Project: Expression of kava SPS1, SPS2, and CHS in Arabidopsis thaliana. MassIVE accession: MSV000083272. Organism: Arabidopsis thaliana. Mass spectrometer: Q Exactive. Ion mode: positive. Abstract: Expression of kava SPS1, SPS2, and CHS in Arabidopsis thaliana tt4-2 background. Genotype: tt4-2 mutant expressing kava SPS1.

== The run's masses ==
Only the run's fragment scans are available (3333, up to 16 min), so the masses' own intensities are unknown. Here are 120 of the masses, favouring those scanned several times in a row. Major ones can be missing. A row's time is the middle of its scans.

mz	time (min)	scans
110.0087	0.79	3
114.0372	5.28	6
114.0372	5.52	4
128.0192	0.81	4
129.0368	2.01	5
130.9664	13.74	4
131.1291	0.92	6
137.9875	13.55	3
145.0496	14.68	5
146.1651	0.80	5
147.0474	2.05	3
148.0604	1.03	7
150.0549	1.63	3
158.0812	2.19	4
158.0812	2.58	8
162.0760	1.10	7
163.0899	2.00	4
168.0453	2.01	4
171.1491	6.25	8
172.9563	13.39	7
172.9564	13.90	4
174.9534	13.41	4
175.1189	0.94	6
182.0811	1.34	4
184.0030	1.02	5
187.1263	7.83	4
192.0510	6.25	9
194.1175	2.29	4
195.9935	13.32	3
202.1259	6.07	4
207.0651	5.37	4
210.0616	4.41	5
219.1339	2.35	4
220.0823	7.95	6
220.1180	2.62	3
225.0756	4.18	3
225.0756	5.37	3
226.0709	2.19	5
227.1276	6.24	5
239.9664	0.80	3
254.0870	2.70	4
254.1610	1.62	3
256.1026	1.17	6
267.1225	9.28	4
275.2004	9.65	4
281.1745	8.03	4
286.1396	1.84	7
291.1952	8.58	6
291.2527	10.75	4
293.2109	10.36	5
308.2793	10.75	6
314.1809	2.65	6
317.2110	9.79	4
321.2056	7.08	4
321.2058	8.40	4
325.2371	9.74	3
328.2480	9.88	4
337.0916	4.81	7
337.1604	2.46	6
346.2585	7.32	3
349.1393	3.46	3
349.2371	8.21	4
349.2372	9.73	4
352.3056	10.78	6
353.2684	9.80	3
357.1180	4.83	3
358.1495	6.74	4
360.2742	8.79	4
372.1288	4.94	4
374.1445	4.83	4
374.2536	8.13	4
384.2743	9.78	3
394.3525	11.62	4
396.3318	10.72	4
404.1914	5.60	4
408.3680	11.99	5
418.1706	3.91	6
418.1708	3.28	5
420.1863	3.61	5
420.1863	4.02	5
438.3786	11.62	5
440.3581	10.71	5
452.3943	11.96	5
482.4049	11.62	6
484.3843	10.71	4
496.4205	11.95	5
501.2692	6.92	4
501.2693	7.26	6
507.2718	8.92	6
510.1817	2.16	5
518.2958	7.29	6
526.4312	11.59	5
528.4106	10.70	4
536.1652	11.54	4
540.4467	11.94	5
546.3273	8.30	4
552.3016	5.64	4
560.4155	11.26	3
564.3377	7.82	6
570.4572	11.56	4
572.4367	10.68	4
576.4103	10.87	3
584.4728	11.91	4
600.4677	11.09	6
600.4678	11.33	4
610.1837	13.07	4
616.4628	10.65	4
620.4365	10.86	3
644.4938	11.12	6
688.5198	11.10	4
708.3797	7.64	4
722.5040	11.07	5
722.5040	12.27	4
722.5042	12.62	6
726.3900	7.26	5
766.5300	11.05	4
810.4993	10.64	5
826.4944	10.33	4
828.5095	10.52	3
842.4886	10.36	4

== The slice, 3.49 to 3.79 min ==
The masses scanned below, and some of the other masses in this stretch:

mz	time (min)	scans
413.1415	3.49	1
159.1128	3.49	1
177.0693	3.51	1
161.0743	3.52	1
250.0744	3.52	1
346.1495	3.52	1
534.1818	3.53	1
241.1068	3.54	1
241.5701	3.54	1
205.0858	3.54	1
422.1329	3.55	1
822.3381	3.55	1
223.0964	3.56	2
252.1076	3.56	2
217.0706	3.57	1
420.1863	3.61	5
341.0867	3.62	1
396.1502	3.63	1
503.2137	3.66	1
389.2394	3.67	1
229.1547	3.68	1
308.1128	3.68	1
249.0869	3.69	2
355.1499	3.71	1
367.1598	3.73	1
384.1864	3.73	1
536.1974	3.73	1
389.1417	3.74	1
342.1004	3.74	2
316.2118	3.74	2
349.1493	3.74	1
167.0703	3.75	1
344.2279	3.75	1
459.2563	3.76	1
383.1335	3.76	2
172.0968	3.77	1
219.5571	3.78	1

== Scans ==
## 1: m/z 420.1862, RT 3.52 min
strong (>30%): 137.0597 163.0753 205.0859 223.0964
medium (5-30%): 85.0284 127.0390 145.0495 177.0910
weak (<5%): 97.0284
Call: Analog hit: Benzenepentanoic acid, beta-(hexopyranosyloxy)- | O=C(O)CC(CCc1ccccc1)OC1OC(CO)C(O)C(O)C1O | [M+NH4]+ | delta +46.0055 | +CH2O2. Ion C18H30NO10+, neutral C18H26O10. Treat the relationship as a lead only.
Peaks: 223.0964 = C12H15O4+; 205.0859 = C12H13O3+; 177.0910 = C11H13O2+; 163.0753 = C10H11O2+; 145.0495 = C6H9O4+; 137.0597 = C8H9O2+; 97.0284 = C5H5O2+; 85.0284 = C4H5O2+

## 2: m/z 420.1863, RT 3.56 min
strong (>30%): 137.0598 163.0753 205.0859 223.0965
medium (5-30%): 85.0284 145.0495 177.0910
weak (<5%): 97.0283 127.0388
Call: Level 3: related to the [M+NH4]+ ion of Benzenepentanoic acid, beta-(hexopyranosyloxy)-, O=C(O)CC(CCc1ccccc1)OC1OC(CO)C(O)C(O)C1O, with +CH2O2 (+46.0055 Da). Formula C18H26O10, [M+NH4]+. The formula is firmer than the structure.
Peaks: 223.0965 = C12H15O4+; 205.0859 = C12H13O3+; 177.0910 = C11H13O2+; 163.0753 = C10H11O2+; 145.0495 = C6H9O4+; 137.0598 = C8H9O2+; 97.0283 = C5H5O2+; 85.0284 = C4H5O2+

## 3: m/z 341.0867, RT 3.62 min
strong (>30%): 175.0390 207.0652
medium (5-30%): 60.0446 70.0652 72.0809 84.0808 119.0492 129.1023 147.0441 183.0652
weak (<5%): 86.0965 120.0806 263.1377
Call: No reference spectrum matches. No confident formula. Low-mass fragments fit 129.1023 C6H13N2O+, 84.0808 C5H10N+, 72.0809 C4H10N+, 70.0652 C4H8N+, 60.0446 C2H6NO+.

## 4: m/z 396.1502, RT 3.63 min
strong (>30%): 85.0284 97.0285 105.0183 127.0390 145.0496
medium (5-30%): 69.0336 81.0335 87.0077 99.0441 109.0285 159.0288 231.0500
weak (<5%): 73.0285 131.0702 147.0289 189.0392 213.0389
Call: C15H26NO11+; most likely C15H22O11 as [M+NH4]+. No structure assigned.
Peaks: 231.0500 = C9H11O7+; 159.0288 = C6H7O5+; 147.0289 = C5H7O5+; 145.0496 = C6H9O4+; 131.0702 = C6H11O3+; 127.0390 = C6H7O3+; 109.0285 = C6H5O2+; 105.0183 = C3H5O4+; 99.0441 = C5H7O2+; 97.0285 = C5H5O2+; 87.0077 = C3H3O3+; 85.0284 = C4H5O2+; 81.0335 = C5H5O+; 73.0285 = C3H5O2+; 69.0336 = C4H5O+

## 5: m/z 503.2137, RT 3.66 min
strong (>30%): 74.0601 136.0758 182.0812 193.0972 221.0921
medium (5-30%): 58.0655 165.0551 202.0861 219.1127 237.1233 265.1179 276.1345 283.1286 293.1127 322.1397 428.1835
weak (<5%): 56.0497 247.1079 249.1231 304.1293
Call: C24H31N4O8+; most likely C24H30N4O8 as [M+H]+. No structure assigned.
Candidates for C24H30N4O8 [M+H]+, with the chance of each: CC(O)C(NC(=O)C(Cc1ccc(O)cc1)NC(=O)CN)C(=O)NC(Cc1ccc(O)cc1)C(=O)O (in silico) (0.22); other (0.78)
Peaks: 322.1397 = C15H20N3O5+; 293.1127 = C14H17N2O5+; 283.1286 = C13H19N2O5+; 276.1345 = C14H18N3O3+; 265.1179 = C13H17N2O4+; 247.1079 = C13H15N2O3+; 237.1233 = C12H17N2O3+; 221.0921 = C11H13N2O3+; 219.1127 = C12H15N2O2+; 202.0861 = C12H12NO2+; 193.0972 = C10H13N2O2+; 182.0812 = C9H12NO3+; 165.0551 = C9H9O3+; 136.0758 = C8H10NO+; 74.0601 = C3H8NO+; 58.0655 = C3H8N+

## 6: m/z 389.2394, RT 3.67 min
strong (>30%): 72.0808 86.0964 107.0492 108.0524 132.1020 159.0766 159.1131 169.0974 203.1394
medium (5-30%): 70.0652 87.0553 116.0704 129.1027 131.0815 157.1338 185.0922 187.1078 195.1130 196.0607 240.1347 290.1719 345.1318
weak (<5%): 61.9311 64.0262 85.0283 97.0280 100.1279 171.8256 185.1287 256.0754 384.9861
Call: C17H33N4O6+; most likely C17H32N4O6 as [M+H]+. No structure assigned.
Peaks: 290.1719 = C12H24N3O5+; 240.1347 = C11H18N3O3+; 203.1394 = C9H19N2O3+; 196.0607 = C9H10NO4+; 195.1130 = C10H15N2O2+; 187.1078 = C8H15N2O3+; 185.1287 = C9H17N2O2+; 185.0922 = C8H13N2O3+; 169.0974 = C8H13N2O2+; 159.1131 = C7H15N2O2+; 159.0766 = C6H11N2O3+; 157.1338 = C8H17N2O+; 132.1020 = C6H14NO2+; 131.0815 = C5H11N2O2+; 129.1027 = C6H13N2O+; 116.0704 = C5H10NO2+; 107.0492 = C7H7O+; 97.0280 = C5H5O2+; 87.0553 = C3H7N2O+; 86.0964 = C5H12N+; 85.0283 = C4H5O2+; 72.0808 = C4H10N+; 70.0652 = C4H8N+

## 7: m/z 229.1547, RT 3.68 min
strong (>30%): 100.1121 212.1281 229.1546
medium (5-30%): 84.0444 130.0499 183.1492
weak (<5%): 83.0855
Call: C11H21N2O3+; most likely C11H20N2O3 as [M+H]+. No structure assigned.
Candidates for C11H20N2O3 [M+H]+, with the chance of each: 2-amino-5-(cyclohexylamino)-5-oxopentanoic acid, NC(CCC(=O)NC1CCCCC1)C(=O)O (0.49); other (0.51)
Peaks: 229.1546 = C11H21N2O3+ precursor; 212.1281 = C11H18NO3+; 183.1492 = C10H19N2O+; 130.0499 = C5H8NO3+; 100.1121 = C6H14N+; 84.0444 = C4H6NO+; 83.0855 = C6H11+

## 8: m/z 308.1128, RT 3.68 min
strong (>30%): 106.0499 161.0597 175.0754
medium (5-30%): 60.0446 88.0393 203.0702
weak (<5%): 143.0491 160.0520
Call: C15H18NO6+; most likely C15H17NO6 as [M+H]+. No structure assigned.
Peaks: 203.0702 = C12H11O3+; 175.0754 = C11H11O2+; 161.0597 = C10H9O2+; 106.0499 = C3H8NO3+; 88.0393 = C3H6NO2+; 60.0446 = C2H6NO+

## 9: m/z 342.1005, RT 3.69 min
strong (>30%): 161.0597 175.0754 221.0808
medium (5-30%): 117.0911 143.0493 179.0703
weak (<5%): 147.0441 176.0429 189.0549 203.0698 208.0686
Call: Ion formula C15H20NO6S+; adduct and structure open. Class: Carboxylic acids and derivatives.
Peaks: 221.0808 = C12H13O4+; 203.0698 = C12H11O3+; 189.0549 = C11H9O3+; 179.0703 = C10H11O3+; 175.0754 = C11H11O2+; 161.0597 = C10H9O2+; 143.0493 = C10H7O+; 117.0911 = C6H13O2+

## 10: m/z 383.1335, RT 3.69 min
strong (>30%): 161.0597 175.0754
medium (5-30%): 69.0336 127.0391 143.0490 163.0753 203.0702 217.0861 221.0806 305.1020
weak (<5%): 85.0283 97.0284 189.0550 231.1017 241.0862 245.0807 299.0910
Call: Ion formula C18H23O9+; adduct and structure open.
Peaks: 305.1020 = C16H17O6+; 299.0910 = C17H15O5+; 245.0807 = C14H13O4+; 221.0806 = C12H13O4+; 217.0861 = C13H13O3+; 203.0702 = C12H11O3+; 175.0754 = C11H11O2+; 163.0753 = C10H11O2+; 161.0597 = C10H9O2+; 143.0490 = C10H7O+; 127.0391 = C6H7O3+; 69.0336 = C4H5O+

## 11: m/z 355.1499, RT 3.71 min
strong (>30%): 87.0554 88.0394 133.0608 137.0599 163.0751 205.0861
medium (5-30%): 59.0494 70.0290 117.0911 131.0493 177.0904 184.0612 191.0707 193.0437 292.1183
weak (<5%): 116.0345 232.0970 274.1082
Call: Best ion formula, uncertain: C16H23N2O7+.
Candidates for C16H22N2O7 [M+H]+, with the chance of each: COc1cc(OC)cc(C(C)(C)OC(=O)NC(CC(N)=O)C(=O)O)c1 (0.21); other (0.79)
Peaks: 292.1183 = C15H18NO5+; 205.0861 = C12H13O3+; 191.0707 = C11H11O3+; 184.0612 = C8H10NO4+; 177.0904 = C11H13O2+; 163.0751 = C10H11O2+; 137.0599 = C8H9O2+; 133.0608 = C4H9N2O3+; 131.0493 = C9H7O+; 117.0911 = C6H13O2+; 88.0394 = C3H6NO2+; 87.0554 = C3H7N2O+; 70.0290 = C3H4NO+; 59.0494 = C3H7O+

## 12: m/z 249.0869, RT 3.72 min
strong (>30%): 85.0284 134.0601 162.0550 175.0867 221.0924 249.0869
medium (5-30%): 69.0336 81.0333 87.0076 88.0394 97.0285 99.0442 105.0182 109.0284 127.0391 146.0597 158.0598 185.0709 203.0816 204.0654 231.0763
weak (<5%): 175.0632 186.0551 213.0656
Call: Ion formula C12H13N2O4+; adduct and structure open.
Candidates for C12H12N2O4 [M+H]+, with the chance of each: 2-formamido-3-(5-hydroxy-1H-indol-3-yl)propanoic acid, O=CNC(Cc1c[nH]c2ccc(O)cc12)C(=O)O (0.43); other (0.57)
Peaks: 249.0869 = C12H13N2O4+ precursor; 231.0763 = C12H11N2O3+; 221.0924 = C11H13N2O3+; 213.0656 = C12H9N2O2+; 204.0654 = C11H10NO3+; 203.0816 = C11H11N2O2+; 186.0551 = C11H8NO2+; 185.0709 = C11H9N2O+; 175.0867 = C10H11N2O+; 162.0550 = C9H8NO2+; 158.0598 = C10H8NO+; 146.0597 = C9H8NO+; 134.0601 = C8H8NO+; 127.0391 = C6H7O3+; 109.0284 = C6H5O2+; 105.0182 = C3H5O4+; 99.0442 = C5H7O2+; 97.0285 = C5H5O2+; 88.0394 = C3H6NO2+; 87.0076 = C3H3O3+; 85.0284 = C4H5O2+; 81.0333 = C5H5O+; 69.0336 = C4H5O+

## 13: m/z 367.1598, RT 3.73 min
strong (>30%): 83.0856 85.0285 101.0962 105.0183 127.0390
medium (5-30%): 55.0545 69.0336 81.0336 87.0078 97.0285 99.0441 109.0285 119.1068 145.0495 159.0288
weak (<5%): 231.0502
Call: C15H27O10+; most likely C15H26O10 as [M+H]+. No structure assigned.
Peaks: 159.0288 = C6H7O5+; 145.0495 = C6H9O4+; 127.0390 = C6H7O3+; 119.1068 = C6H15O2+; 109.0285 = C6H5O2+; 105.0183 = C3H5O4+; 101.0962 = C6H13O+; 99.0441 = C5H7O2+; 97.0285 = C5H5O2+; 87.0078 = C3H3O3+; 85.0285 = C4H5O2+; 83.0856 = C6H11+; 81.0336 = C5H5O+; 69.0336 = C4H5O+; 55.0545 = C4H7+

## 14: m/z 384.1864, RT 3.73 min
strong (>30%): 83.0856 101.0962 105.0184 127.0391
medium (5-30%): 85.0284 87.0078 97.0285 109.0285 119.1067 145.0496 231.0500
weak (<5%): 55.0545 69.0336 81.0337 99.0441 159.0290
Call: Appears at about the same time as scan 13, and together they fit one molecule, C15H26O10, as [M+H]+ there and [M+NH4]+ here. That would make the ion C15H30NO10+.
Peaks: 159.0290 = C6H7O5+; 145.0496 = C6H9O4+; 127.0391 = C6H7O3+; 119.1067 = C6H15O2+; 109.0285 = C6H5O2+; 105.0184 = C3H5O4+; 101.0962 = C6H13O+; 99.0441 = C5H7O2+; 97.0285 = C5H5O2+; 87.0078 = C3H3O3+; 85.0284 = C4H5O2+; 83.0856 = C6H11+; 69.0336 = C4H5O+; 55.0545 = C4H7+

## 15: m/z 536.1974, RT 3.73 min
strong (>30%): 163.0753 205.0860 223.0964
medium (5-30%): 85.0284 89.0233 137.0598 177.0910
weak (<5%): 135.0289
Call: C22H34NO14+; most likely C22H30O14 as [M+NH4]+. No structure assigned.
Peaks: 223.0964 = C12H15O4+; 205.0860 = C12H13O3+; 177.0910 = C11H13O2+; 163.0753 = C10H11O2+; 137.0598 = C8H9O2+; 135.0289 = C4H7O5+; 89.0233 = C3H5O3+; 85.0284 = C4H5O2+

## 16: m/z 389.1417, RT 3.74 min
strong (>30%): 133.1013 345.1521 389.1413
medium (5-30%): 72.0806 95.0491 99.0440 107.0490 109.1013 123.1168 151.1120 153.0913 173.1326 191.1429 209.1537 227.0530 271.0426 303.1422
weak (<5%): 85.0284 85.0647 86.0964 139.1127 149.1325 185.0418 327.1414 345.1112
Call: Comes out with scan 13, and the two masses fit one molecule, C15H26O10, as [M+H]+ there and [M+Na]+ here. The ion is then C15H26NaO10+.
Peaks: 389.1413 = C15H26NaO10+ precursor; 345.1521 = C14H26NaO8+; 303.1422 = C12H24NaO7+; 271.0426 = C9H12NaO8+; 227.0530 = C8H12NaO6+; 209.1537 = C13H21O2+; 191.1429 = C13H19O+; 173.1326 = C13H17+; 153.0913 = C9H13O2+; 151.1120 = C10H15O+; 133.1013 = C10H13+; 123.1168 = C9H15+; 109.1013 = C8H13+; 107.0490 = C7H7O+; 99.0440 = C5H7O2+; 95.0491 = C6H7O+; 85.0284 = C4H5O2+

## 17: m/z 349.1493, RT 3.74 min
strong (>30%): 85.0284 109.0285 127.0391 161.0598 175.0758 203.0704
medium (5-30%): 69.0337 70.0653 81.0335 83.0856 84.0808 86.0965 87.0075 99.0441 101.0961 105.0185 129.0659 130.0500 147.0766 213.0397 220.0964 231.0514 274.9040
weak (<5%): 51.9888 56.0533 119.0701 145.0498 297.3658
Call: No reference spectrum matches. No confident formula. Low-mass fragments fit 147.0766 C5H11N2O3+, 130.0500 C5H8NO3+, 129.0659 C5H9N2O2+, 127.0391 C6H7O3+, 109.0285 C6H5O2+, 105.0185 C3H5O4+, 101.0961 C6H13O+, 99.0441 C5H7O2+, 87.0075 C3H3O3+, 86.0965 C5H12N+, 85.0284 C4H5O2+, 84.0808 C5H10N+, 83.0856 C6H11+, 81.0335 C5H5O+, 70.0653 C4H8N+, 69.0337 C4H5O+.

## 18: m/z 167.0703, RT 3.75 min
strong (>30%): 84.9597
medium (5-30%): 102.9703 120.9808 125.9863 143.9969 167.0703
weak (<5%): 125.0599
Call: Best ion formula, uncertain: C9H11O3+. This spectrum alone may not be enough to confirm it. Much of the strong signal is not assigned to this ion.

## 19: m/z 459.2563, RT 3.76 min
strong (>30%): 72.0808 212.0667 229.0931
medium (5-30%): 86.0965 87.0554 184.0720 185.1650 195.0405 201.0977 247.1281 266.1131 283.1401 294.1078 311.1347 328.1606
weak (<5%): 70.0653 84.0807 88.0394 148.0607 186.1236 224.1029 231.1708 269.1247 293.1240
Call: C19H35N6O7+; most likely C19H34N6O7 as [M+H]+. No structure assigned. Class: Polypeptides.
Candidates for C19H34N6O7 [M+H]+, with the chance of each: CC(C)CC(NC(=O)C(NC(=O)C(CC(N)=O)NC(=O)C(N)CC(N)=O)C(C)C)C(=O)O (in silico) (0.12); CCC(C)C(NC(=O)C(NC(=O)C(CC(N)=O)NC(=O)C(N)CC(N)=O)C(C)C)C(=O)O (in silico) (0.04); other (0.84)
Peaks: 311.1347 = C13H19N4O5+; 283.1401 = C12H19N4O4+; 269.1247 = C11H17N4O4+; 266.1131 = C12H16N3O4+; 247.1281 = C10H19N2O5+; 229.0931 = C8H13N4O4+; 212.0667 = C8H10N3O4+; 201.0977 = C7H13N4O3+; 185.1650 = C10H21N2O+; 184.0720 = C7H10N3O3+; 148.0607 = C5H10NO4+; 88.0394 = C3H6NO2+; 87.0554 = C3H7N2O+; 86.0965 = C5H12N+; 72.0808 = C4H10N+; 70.0653 = C4H8N+

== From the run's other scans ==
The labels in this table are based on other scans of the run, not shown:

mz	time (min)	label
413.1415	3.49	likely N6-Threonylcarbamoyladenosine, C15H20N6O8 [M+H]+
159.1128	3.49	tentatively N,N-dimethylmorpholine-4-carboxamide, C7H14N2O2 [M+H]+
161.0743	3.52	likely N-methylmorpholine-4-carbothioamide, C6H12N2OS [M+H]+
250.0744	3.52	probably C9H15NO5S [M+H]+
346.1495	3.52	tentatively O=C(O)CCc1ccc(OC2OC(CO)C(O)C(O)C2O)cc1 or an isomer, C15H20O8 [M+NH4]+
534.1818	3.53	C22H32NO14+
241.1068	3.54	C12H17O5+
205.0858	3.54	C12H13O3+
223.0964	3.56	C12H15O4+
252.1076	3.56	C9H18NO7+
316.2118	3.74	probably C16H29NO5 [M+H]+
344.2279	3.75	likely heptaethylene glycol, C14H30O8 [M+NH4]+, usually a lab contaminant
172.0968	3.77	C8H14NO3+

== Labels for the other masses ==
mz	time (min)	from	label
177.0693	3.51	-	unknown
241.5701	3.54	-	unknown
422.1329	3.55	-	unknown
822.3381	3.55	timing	probably [2M+NH4]+ of the molecule that gives 420.1863 (C18H26O10)
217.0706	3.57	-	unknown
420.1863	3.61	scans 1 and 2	probably C18H26O10 [M+NH4]+
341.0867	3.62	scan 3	unknown
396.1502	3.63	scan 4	probably C15H22O11 [M+NH4]+
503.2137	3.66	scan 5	probably C24H30N4O8 [M+H]+
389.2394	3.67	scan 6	probably C17H32N4O6 [M+H]+
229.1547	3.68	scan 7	probably C11H20N2O3 [M+H]+
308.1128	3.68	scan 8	probably C15H17NO6 [M+H]+
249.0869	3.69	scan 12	C12H13N2O4+
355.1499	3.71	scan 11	tentatively C16H23N2O7+
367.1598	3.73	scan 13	probably C15H26O10 [M+H]+
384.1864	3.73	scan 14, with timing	probably [M+NH4]+ of the molecule that gives 367.1598 (C15H26O10)
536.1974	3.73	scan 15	probably C22H30O14 [M+NH4]+
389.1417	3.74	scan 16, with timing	probably [M+Na]+ of the molecule that gives 367.1598 (C15H26O10)
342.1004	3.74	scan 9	C15H20NO6S+
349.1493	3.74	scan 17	unknown
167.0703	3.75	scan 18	tentatively C9H11O3+ (the spectrum may be mixed)
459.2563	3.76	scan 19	probably C19H34N6O7 [M+H]+
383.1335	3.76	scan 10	C18H23O9+
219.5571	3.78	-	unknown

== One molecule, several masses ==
- At 3.61 min, 2 masses probably come from one molecule, C18H26O10: 420.1863 [M+NH4]+ and 822.3381 [2M+NH4]+.
- At 3.73 min, 3 masses probably come from one molecule, C15H26O10: 367.1598 [M+H]+, 389.1417 [M+Na]+ and 384.1864 [M+NH4]+.